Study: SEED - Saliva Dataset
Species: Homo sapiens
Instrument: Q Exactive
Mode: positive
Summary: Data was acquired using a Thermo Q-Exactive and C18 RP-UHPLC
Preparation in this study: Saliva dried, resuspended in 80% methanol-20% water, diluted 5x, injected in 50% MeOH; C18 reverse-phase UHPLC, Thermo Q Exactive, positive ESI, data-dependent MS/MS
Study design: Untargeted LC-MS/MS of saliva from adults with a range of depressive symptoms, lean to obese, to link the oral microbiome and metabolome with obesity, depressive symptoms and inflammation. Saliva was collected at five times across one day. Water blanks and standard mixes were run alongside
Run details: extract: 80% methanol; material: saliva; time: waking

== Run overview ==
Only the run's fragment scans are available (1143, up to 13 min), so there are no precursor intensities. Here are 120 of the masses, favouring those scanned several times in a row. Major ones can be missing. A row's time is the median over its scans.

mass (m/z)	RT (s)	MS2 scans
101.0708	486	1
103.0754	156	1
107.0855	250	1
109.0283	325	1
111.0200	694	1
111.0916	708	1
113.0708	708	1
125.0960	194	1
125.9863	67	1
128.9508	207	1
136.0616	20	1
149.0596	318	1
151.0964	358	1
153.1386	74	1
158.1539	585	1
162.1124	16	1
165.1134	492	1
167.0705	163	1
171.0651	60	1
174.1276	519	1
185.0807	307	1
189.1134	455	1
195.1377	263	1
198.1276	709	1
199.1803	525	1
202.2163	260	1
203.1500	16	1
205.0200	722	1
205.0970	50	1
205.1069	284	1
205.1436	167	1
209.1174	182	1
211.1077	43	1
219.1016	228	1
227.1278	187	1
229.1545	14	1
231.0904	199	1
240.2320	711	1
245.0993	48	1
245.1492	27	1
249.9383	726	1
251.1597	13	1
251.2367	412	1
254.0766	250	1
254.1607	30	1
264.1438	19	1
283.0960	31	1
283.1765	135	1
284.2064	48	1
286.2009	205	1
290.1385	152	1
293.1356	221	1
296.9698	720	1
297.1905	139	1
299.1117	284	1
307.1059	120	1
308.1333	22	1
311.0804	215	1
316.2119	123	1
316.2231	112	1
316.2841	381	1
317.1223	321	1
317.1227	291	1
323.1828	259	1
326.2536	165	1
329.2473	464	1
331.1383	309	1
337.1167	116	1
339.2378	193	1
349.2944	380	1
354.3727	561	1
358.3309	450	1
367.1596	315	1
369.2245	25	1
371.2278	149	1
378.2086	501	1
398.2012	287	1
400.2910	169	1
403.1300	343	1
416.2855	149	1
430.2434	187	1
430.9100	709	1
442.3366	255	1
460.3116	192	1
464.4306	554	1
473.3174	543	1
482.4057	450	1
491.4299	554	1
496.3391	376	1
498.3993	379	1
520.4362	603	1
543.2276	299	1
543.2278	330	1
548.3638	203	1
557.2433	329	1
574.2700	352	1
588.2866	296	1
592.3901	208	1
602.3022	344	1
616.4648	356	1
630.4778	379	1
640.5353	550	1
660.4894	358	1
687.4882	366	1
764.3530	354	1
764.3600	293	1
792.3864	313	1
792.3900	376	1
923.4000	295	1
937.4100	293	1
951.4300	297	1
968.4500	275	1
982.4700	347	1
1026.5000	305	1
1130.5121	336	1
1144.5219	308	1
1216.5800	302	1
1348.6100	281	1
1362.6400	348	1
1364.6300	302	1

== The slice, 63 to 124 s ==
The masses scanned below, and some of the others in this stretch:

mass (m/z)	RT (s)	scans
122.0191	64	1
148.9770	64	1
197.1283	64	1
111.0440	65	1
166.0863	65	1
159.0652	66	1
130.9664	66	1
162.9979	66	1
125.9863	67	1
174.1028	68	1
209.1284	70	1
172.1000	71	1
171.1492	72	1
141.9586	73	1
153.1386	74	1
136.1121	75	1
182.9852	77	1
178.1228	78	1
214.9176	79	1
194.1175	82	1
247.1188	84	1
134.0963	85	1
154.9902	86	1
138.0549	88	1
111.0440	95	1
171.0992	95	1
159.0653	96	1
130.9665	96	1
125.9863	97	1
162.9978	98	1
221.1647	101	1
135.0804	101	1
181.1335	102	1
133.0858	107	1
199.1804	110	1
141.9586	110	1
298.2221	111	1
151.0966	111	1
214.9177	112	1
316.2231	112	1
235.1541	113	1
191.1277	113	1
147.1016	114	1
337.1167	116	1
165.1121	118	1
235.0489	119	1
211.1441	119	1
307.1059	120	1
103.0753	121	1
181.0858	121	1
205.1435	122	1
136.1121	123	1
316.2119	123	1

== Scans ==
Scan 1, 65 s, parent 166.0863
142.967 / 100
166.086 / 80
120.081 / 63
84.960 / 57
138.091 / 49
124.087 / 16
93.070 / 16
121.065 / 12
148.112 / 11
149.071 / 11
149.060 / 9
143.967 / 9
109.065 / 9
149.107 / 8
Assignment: Composition C9H12NO2+; not identified further.

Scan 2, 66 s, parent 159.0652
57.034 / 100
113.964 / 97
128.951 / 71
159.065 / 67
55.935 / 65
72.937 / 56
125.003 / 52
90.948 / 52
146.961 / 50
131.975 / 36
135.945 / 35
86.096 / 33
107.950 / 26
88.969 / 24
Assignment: By mass alone: 57.034 C3H5O+. Formula: undetermined. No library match.

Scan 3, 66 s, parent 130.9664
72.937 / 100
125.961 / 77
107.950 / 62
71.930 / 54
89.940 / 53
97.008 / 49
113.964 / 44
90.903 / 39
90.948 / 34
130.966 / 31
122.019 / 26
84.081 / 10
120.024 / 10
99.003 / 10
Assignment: Likely iron adduct ion: FeC2H5NO2+. Confidence 0.97.

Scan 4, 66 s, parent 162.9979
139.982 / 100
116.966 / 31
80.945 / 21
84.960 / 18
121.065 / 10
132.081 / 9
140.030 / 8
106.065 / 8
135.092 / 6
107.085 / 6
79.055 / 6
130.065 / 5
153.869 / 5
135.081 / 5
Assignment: Reads as inorganic or metal-containing ion. Confidence 0.80.

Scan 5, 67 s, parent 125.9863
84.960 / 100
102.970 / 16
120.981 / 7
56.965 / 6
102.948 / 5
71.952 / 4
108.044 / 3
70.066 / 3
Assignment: Likely calcium adduct ion: CaC3H4NO2+. Confidence 0.65.

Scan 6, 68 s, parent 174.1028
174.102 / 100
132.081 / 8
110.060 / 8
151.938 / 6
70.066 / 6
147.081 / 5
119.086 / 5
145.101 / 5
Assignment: Composition C10H12N3+; not identified further.

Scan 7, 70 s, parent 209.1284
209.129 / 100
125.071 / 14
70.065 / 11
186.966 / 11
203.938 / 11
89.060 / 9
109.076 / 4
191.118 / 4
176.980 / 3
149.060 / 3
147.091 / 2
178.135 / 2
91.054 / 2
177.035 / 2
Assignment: Ion formula probably C11H17N2O2+. Confidence 0.64.
Peaks: 70.065 C4H8N+; 91.054 C7H7+; 109.076 C6H9N2+; 125.071 C6H9N2O+; 147.091 C9H11N2+; 149.060 C9H9O2+; 191.118 C11H15N2O+; 209.129 C11H17N2O2+ precursor

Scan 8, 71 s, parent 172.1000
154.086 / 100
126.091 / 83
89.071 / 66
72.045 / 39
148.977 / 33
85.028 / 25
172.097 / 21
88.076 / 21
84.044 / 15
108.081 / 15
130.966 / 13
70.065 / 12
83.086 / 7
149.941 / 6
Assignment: Formula: undetermined. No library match.

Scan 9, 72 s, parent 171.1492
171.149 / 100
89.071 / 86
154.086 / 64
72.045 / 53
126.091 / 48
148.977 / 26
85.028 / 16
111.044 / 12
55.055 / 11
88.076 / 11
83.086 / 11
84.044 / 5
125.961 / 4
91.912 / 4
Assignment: Likely formula C9H18N2O ([M+H]+, ion C9H19N2O+). Confidence 0.89.
Peaks: 55.055 C4H7+; 72.045 C3H6NO+; 83.086 C6H11+; 84.044 C4H6NO+; 88.076 C4H10NO+; 89.071 C3H9N2O+; 126.091 C7H12NO+; 171.149 C9H19N2O+ precursor
Ranked candidates for C9H18N2O [M+H]+: 3-Cyclohexyl-1,1-dimethylurea, CN(C)C(=O)NC1CCCCC1, p=40%; not listed, p=60%

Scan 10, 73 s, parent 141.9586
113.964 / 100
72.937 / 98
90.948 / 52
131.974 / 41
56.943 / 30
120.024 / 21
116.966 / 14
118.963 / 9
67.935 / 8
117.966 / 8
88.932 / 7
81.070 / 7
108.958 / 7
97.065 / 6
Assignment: Reads as inorganic or metal-containing ion. Confidence 0.80.

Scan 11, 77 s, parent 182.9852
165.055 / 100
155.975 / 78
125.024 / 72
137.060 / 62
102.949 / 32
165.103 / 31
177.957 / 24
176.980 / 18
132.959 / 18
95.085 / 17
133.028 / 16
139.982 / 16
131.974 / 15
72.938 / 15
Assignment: Likely iron adduct ion: FeC5H7N2O2+. This scan alone may not settle the call. Confidence 0.92.

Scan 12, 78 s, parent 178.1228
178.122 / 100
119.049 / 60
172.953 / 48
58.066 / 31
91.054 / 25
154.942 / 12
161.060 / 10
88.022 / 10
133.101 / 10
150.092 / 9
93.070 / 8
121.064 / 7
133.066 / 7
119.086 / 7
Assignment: Ion formula probably C11H16NO+. Confidence 0.89.
Peaks: 58.066 C3H8N+; 91.054 C7H7+; 93.070 C7H9+; 119.049 C8H7O+; 119.086 C9H11+; 121.064 C8H9O+; 133.066 C9H9O+; 133.101 C10H13+; 150.092 C9H12NO+; 178.122 C11H16NO+ precursor
Ranked candidates for C11H16NO [M]+: trimethyl(phenacyl)azanium, C[N+](C)(C)CC(=O)c1ccccc1, p=10%; (2-formylphenyl)methyl-trimethylazanium, C[N+](C)(C)Cc1ccccc1C=O, p=8%; [(E)-2-(4-hydroxyphenyl)ethenyl]-trimethylazanium, C[N+](C)(C)C=Cc1ccc(O)cc1, p=8%; trimethyl-(4-methylbenzoyl)azanium, Cc1ccc(C(=O)[N+](C)(C)C)cc1, p=4%; not listed, p=70%

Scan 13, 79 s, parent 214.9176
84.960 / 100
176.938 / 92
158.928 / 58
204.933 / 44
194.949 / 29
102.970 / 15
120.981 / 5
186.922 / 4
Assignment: Reads as inorganic or metal-containing ion. Confidence 0.80.

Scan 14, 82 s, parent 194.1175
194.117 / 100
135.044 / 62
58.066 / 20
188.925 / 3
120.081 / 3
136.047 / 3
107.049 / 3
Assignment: [M]+ of C11H16NO2; best candidate, uncertain: (4-carboxyphenyl)methyl-trimethylazanium, C[N+](C)(C)Cc1ccc(C(=O)O)cc1. Confidence 0.57.
Peaks: 58.066 C3H8N+; 107.049 C7H7O+; 120.081 C8H10N+; 135.044 C8H7O2+; 194.117 C11H16NO2+ precursor
Ranked candidates for C11H16NO2 [M]+: (4-carboxyphenyl)methyl-trimethylazanium, C[N+](C)(C)Cc1ccc(C(=O)O)cc1, p=57%; (3-carboxyphenyl)methyl-trimethylazanium, C[N+](C)(C)Cc1cccc(C(=O)O)c1, p=6%; not listed, p=37%

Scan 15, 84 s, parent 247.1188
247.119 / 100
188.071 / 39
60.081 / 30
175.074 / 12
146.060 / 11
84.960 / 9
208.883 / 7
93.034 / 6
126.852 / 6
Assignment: Ion formula probably C12H15N4O2+. This scan alone may not settle the call. Confidence 0.81.
Peaks: 60.081 C3H10N+; 93.034 C6H5O+; 146.060 C9H8NO+; 175.074 C9H9N3O+•; 188.071 C11H10NO2+; 247.119 C12H15N4O2+ precursor

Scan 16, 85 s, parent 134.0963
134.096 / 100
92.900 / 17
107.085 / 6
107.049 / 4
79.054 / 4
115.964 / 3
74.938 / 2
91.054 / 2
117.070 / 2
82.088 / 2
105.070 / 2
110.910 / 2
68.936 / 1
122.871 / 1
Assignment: Composition C9H12N+; not identified further.

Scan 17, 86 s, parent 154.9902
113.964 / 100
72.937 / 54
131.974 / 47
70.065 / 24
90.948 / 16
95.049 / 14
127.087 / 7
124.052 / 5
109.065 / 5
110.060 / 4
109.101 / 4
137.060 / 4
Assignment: Likely iron adduct ion: FeC4H7N2O+. Confidence 0.95.

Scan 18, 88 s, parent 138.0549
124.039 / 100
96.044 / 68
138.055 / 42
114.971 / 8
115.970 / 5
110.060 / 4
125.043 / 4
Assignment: Composition C7H8NO2+; not identified further. Confidence 1.00.
Peaks: 96.044 C5H6NO+; 124.039 C6H6NO2+; 138.055 C7H8NO2+ precursor

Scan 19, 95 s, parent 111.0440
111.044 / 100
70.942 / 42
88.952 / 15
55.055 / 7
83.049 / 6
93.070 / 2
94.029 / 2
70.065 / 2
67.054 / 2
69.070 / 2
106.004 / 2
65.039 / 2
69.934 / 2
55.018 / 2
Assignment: Likely formula C6H6O2 ([M+H]+, ion C6H7O2+).

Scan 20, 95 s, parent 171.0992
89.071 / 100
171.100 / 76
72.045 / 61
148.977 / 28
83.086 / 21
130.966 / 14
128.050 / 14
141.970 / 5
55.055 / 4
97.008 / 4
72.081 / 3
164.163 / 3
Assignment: Ion formula probably C7H16NaO3+. This ion alone may not settle the call.

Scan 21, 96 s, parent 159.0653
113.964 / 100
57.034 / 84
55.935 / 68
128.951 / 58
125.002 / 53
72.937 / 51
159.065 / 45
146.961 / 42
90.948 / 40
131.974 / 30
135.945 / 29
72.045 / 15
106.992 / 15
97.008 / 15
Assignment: Ion formula probably C7H11O4+. This scan alone may not settle the call. Some main peaks are unassigned, so the spectrum may be mixed.

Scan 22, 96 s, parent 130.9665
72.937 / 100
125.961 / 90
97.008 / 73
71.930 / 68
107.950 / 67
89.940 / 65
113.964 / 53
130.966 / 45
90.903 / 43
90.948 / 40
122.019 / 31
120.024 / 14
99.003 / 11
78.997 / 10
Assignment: Likely iron adduct ion: FeC2H5NO2+. Confidence 0.97.

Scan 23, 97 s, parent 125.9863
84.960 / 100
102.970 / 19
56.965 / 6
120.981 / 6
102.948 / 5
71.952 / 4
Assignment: Likely calcium adduct ion: CaC3H4NO2+. Confidence 0.65.

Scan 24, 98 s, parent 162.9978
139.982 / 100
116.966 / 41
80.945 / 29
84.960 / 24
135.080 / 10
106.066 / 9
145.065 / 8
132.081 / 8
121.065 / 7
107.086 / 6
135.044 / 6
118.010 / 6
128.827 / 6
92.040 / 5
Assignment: Reads as inorganic or metal-containing ion. Confidence 0.80.

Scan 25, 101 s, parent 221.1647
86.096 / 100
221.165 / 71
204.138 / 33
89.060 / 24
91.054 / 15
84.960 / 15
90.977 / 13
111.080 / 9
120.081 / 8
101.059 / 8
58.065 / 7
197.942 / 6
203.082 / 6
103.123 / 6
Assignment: Likely formula C13H20N2O ([M+H]+, ion C13H21N2O+). Confidence 0.94. Class: Benzene and substituted derivatives.
Peaks: 58.065 C3H8N+; 86.096 C5H12N+; 91.054 C7H7+; 103.123 C5H15N2+; 111.080 C7H11O+; 120.081 C8H10N+; 204.138 C13H18NO+; 221.165 C13H21N2O+ precursor
Ranked candidates for C13H20N2O [M+H]+: N-(5-aminopentyl)-2-phenylacetamide, NCCCCCNC(=O)Cc1ccccc1 (in silico), p=23%; not listed, p=77%

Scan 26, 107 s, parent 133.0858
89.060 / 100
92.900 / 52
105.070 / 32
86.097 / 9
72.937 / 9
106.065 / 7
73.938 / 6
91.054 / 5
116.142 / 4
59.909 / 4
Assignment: Tentatively Paraldehyde, CC1OC(C)OC(C)O1 or a related isomer (C6H12O3, [M+H]+). Confidence 0.51.
Peaks: 89.060 C4H9O2+
Ranked candidates for C6H12O3 [M+H]+: Paraldehyde, CC1OC(C)OC(C)O1, p=32%; 9-Crown-3, C1COCCOCCO1, p=19%; not listed, p=49%

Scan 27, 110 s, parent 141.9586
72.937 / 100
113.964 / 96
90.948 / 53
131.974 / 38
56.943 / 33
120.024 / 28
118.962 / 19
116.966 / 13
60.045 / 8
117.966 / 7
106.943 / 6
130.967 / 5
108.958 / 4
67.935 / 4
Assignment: Reads as inorganic or metal-containing ion. Confidence 0.80.

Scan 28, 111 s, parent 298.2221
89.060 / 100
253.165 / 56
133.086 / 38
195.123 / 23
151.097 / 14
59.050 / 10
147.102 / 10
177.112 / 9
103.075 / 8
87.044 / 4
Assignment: Ion formula probably C13H32NO6+. Confidence 0.61.
Peaks: 59.050 C3H7O+; 89.060 C4H9O2+; 103.075 C5H11O2+; 133.086 C6H13O3+; 147.102 C7H15O3+; 151.097 C6H15O4+; 195.123 C8H19O5+; 253.165 C11H25O6+

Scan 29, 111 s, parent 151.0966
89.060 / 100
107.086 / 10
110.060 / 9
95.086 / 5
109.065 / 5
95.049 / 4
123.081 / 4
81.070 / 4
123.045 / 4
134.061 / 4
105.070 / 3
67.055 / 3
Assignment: Tentatively Triethylene glycol, OCCOCCOCCO or a related isomer (C6H14O4, [M+H]+). Confidence 0.52.
Peaks: 89.060 C4H9O2+
Ranked candidates for C6H14O4 [M+H]+: Triethylene glycol, OCCOCCOCCO, p=47%; not listed, p=53%

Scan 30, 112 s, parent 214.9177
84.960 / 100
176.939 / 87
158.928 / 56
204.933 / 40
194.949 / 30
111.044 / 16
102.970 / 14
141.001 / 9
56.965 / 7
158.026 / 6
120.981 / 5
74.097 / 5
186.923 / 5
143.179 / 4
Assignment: Reads as inorganic or metal-containing ion. Confidence 0.80.

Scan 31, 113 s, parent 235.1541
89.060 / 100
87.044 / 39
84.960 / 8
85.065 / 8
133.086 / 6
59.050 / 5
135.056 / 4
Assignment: Likely formula C11H22O5 ([M+H]+, ion C11H23O5+). Confidence 0.98.
Peaks: 59.050 C3H7O+; 85.065 C5H9O+; 87.044 C4H7O2+; 89.060 C4H9O2+; 133.086 C6H13O3+
Ranked candidates for C11H22O5 [M+H]+: 2-[2-[2-(2-prop-2-enoxyethoxy)ethoxy]ethoxy]ethanol, C=CCOCCOCCOCCOCCO, p=38%; 2-[2-[2-(2-prop-1-en-2-yloxyethoxy)ethoxy]ethoxy]ethanol, C=C(C)OCCOCCOCCOCCO, p=12%; not listed, p=50%

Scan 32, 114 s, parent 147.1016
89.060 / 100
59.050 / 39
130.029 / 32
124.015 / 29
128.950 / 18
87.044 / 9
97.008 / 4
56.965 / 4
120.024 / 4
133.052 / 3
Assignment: Likely formula C7H14O3 ([M+H]+, ion C7H15O3+). Confidence 0.74.
Peaks: 59.050 C3H7O+; 87.044 C4H7O2+; 89.060 C4H9O2+
Ranked candidates for C7H14O3 [M+H]+: 2-(2-prop-1-en-2-yloxyethoxy)ethanol, C=C(C)OCCOCCO, p=12%; 2-(2-prop-2-enoxyethoxy)ethanol, C=CCOCCOCCO, p=11%; 1,4,7-trioxecane, C1COCCOCCOC1, p=4%; 2,2-dimethyl-1,3,6-trioxocane, CC1(C)OCCOCCO1, p=4%; not listed, p=69%

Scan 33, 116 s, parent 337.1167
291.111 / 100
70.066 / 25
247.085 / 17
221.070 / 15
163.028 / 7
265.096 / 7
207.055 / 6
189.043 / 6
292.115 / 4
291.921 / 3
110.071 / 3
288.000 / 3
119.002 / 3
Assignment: Precursor loses CH2O2 to 291.111. By mass alone: 70.066 C4H8N+. Formula: undetermined. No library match.

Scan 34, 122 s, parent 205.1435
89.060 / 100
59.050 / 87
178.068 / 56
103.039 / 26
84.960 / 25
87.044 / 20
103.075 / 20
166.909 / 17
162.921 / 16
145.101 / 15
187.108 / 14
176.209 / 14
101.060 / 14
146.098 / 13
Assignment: Composition C10H21O4+; not identified further. Confidence 0.94.
Peaks: 59.050 C3H7O+; 87.044 C4H7O2+; 89.060 C4H9O2+; 101.060 C5H9O2+; 103.039 C4H7O3+; 103.075 C5H11O2+

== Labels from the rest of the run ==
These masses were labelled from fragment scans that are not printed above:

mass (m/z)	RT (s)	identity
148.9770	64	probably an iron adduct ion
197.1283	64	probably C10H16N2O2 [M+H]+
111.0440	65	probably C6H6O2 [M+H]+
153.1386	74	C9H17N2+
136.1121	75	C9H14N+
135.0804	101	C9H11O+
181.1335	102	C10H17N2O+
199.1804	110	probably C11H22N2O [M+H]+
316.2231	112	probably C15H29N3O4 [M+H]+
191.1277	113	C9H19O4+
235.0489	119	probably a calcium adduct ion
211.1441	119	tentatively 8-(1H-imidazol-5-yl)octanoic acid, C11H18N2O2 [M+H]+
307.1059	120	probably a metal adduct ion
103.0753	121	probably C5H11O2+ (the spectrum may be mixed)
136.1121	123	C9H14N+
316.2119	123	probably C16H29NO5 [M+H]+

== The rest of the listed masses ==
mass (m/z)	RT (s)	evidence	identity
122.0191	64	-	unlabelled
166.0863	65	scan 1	probably C9H12NO2+
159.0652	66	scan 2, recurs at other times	unlabelled (perhaps background, or a peak's tail)
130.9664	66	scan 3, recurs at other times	probably an iron adduct ion (perhaps background, or a peak's tail)
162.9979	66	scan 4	probably an inorganic or metal-containing ion
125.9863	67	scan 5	probably a calcium adduct ion
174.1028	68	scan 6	probably C10H12N3+
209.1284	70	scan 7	tentatively C11H17N2O2+
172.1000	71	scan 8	unlabelled
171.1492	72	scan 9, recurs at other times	probably C9H18N2O [M+H]+ (perhaps background, or a peak's tail)
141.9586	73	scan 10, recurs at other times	probably an inorganic or metal-containing ion (perhaps background, or a peak's tail)
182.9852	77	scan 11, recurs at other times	probably an iron adduct ion (perhaps background, or a peak's tail)
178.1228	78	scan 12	tentatively C11H16NO+
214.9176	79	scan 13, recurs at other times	probably an inorganic or metal-containing ion (perhaps background, or a peak's tail)
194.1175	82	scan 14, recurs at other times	tentatively (4-carboxyphenyl)methyl-trimethylazanium, C11H16NO2 [M]+, usually a lab contaminant (perhaps background, or a peak's tail)
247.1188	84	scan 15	tentatively C12H15N4O2+
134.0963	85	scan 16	probably C9H12N+
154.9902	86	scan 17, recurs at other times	probably an iron adduct ion (perhaps background, or a peak's tail)
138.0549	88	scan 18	C7H8NO2+
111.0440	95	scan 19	probably C6H6O2 [M+H]+
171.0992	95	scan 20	tentatively C7H16NaO3+
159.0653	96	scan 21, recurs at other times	tentatively C7H11O4+ (the spectrum may be mixed) (perhaps background, or a peak's tail)
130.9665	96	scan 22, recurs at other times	probably an iron adduct ion (perhaps background, or a peak's tail)
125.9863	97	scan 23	probably a calcium adduct ion
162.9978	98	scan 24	probably an inorganic or metal-containing ion
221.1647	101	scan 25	probably C13H20N2O [M+H]+
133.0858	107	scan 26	tentatively Paraldehyde or an isomer, C6H12O3 [M+H]+
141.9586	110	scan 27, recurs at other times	probably an inorganic or metal-containing ion (perhaps background, or a peak's tail)
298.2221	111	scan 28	tentatively C13H32NO6+
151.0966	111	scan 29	tentatively Triethylene glycol or an isomer, C6H14O4 [M+H]+, usually a lab contaminant
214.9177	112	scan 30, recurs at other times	probably an inorganic or metal-containing ion (perhaps background, or a peak's tail)
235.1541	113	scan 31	probably C11H22O5 [M+H]+
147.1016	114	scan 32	probably C7H14O3 [M+H]+
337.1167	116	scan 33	unlabelled
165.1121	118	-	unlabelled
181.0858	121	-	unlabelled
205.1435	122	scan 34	C10H21O4+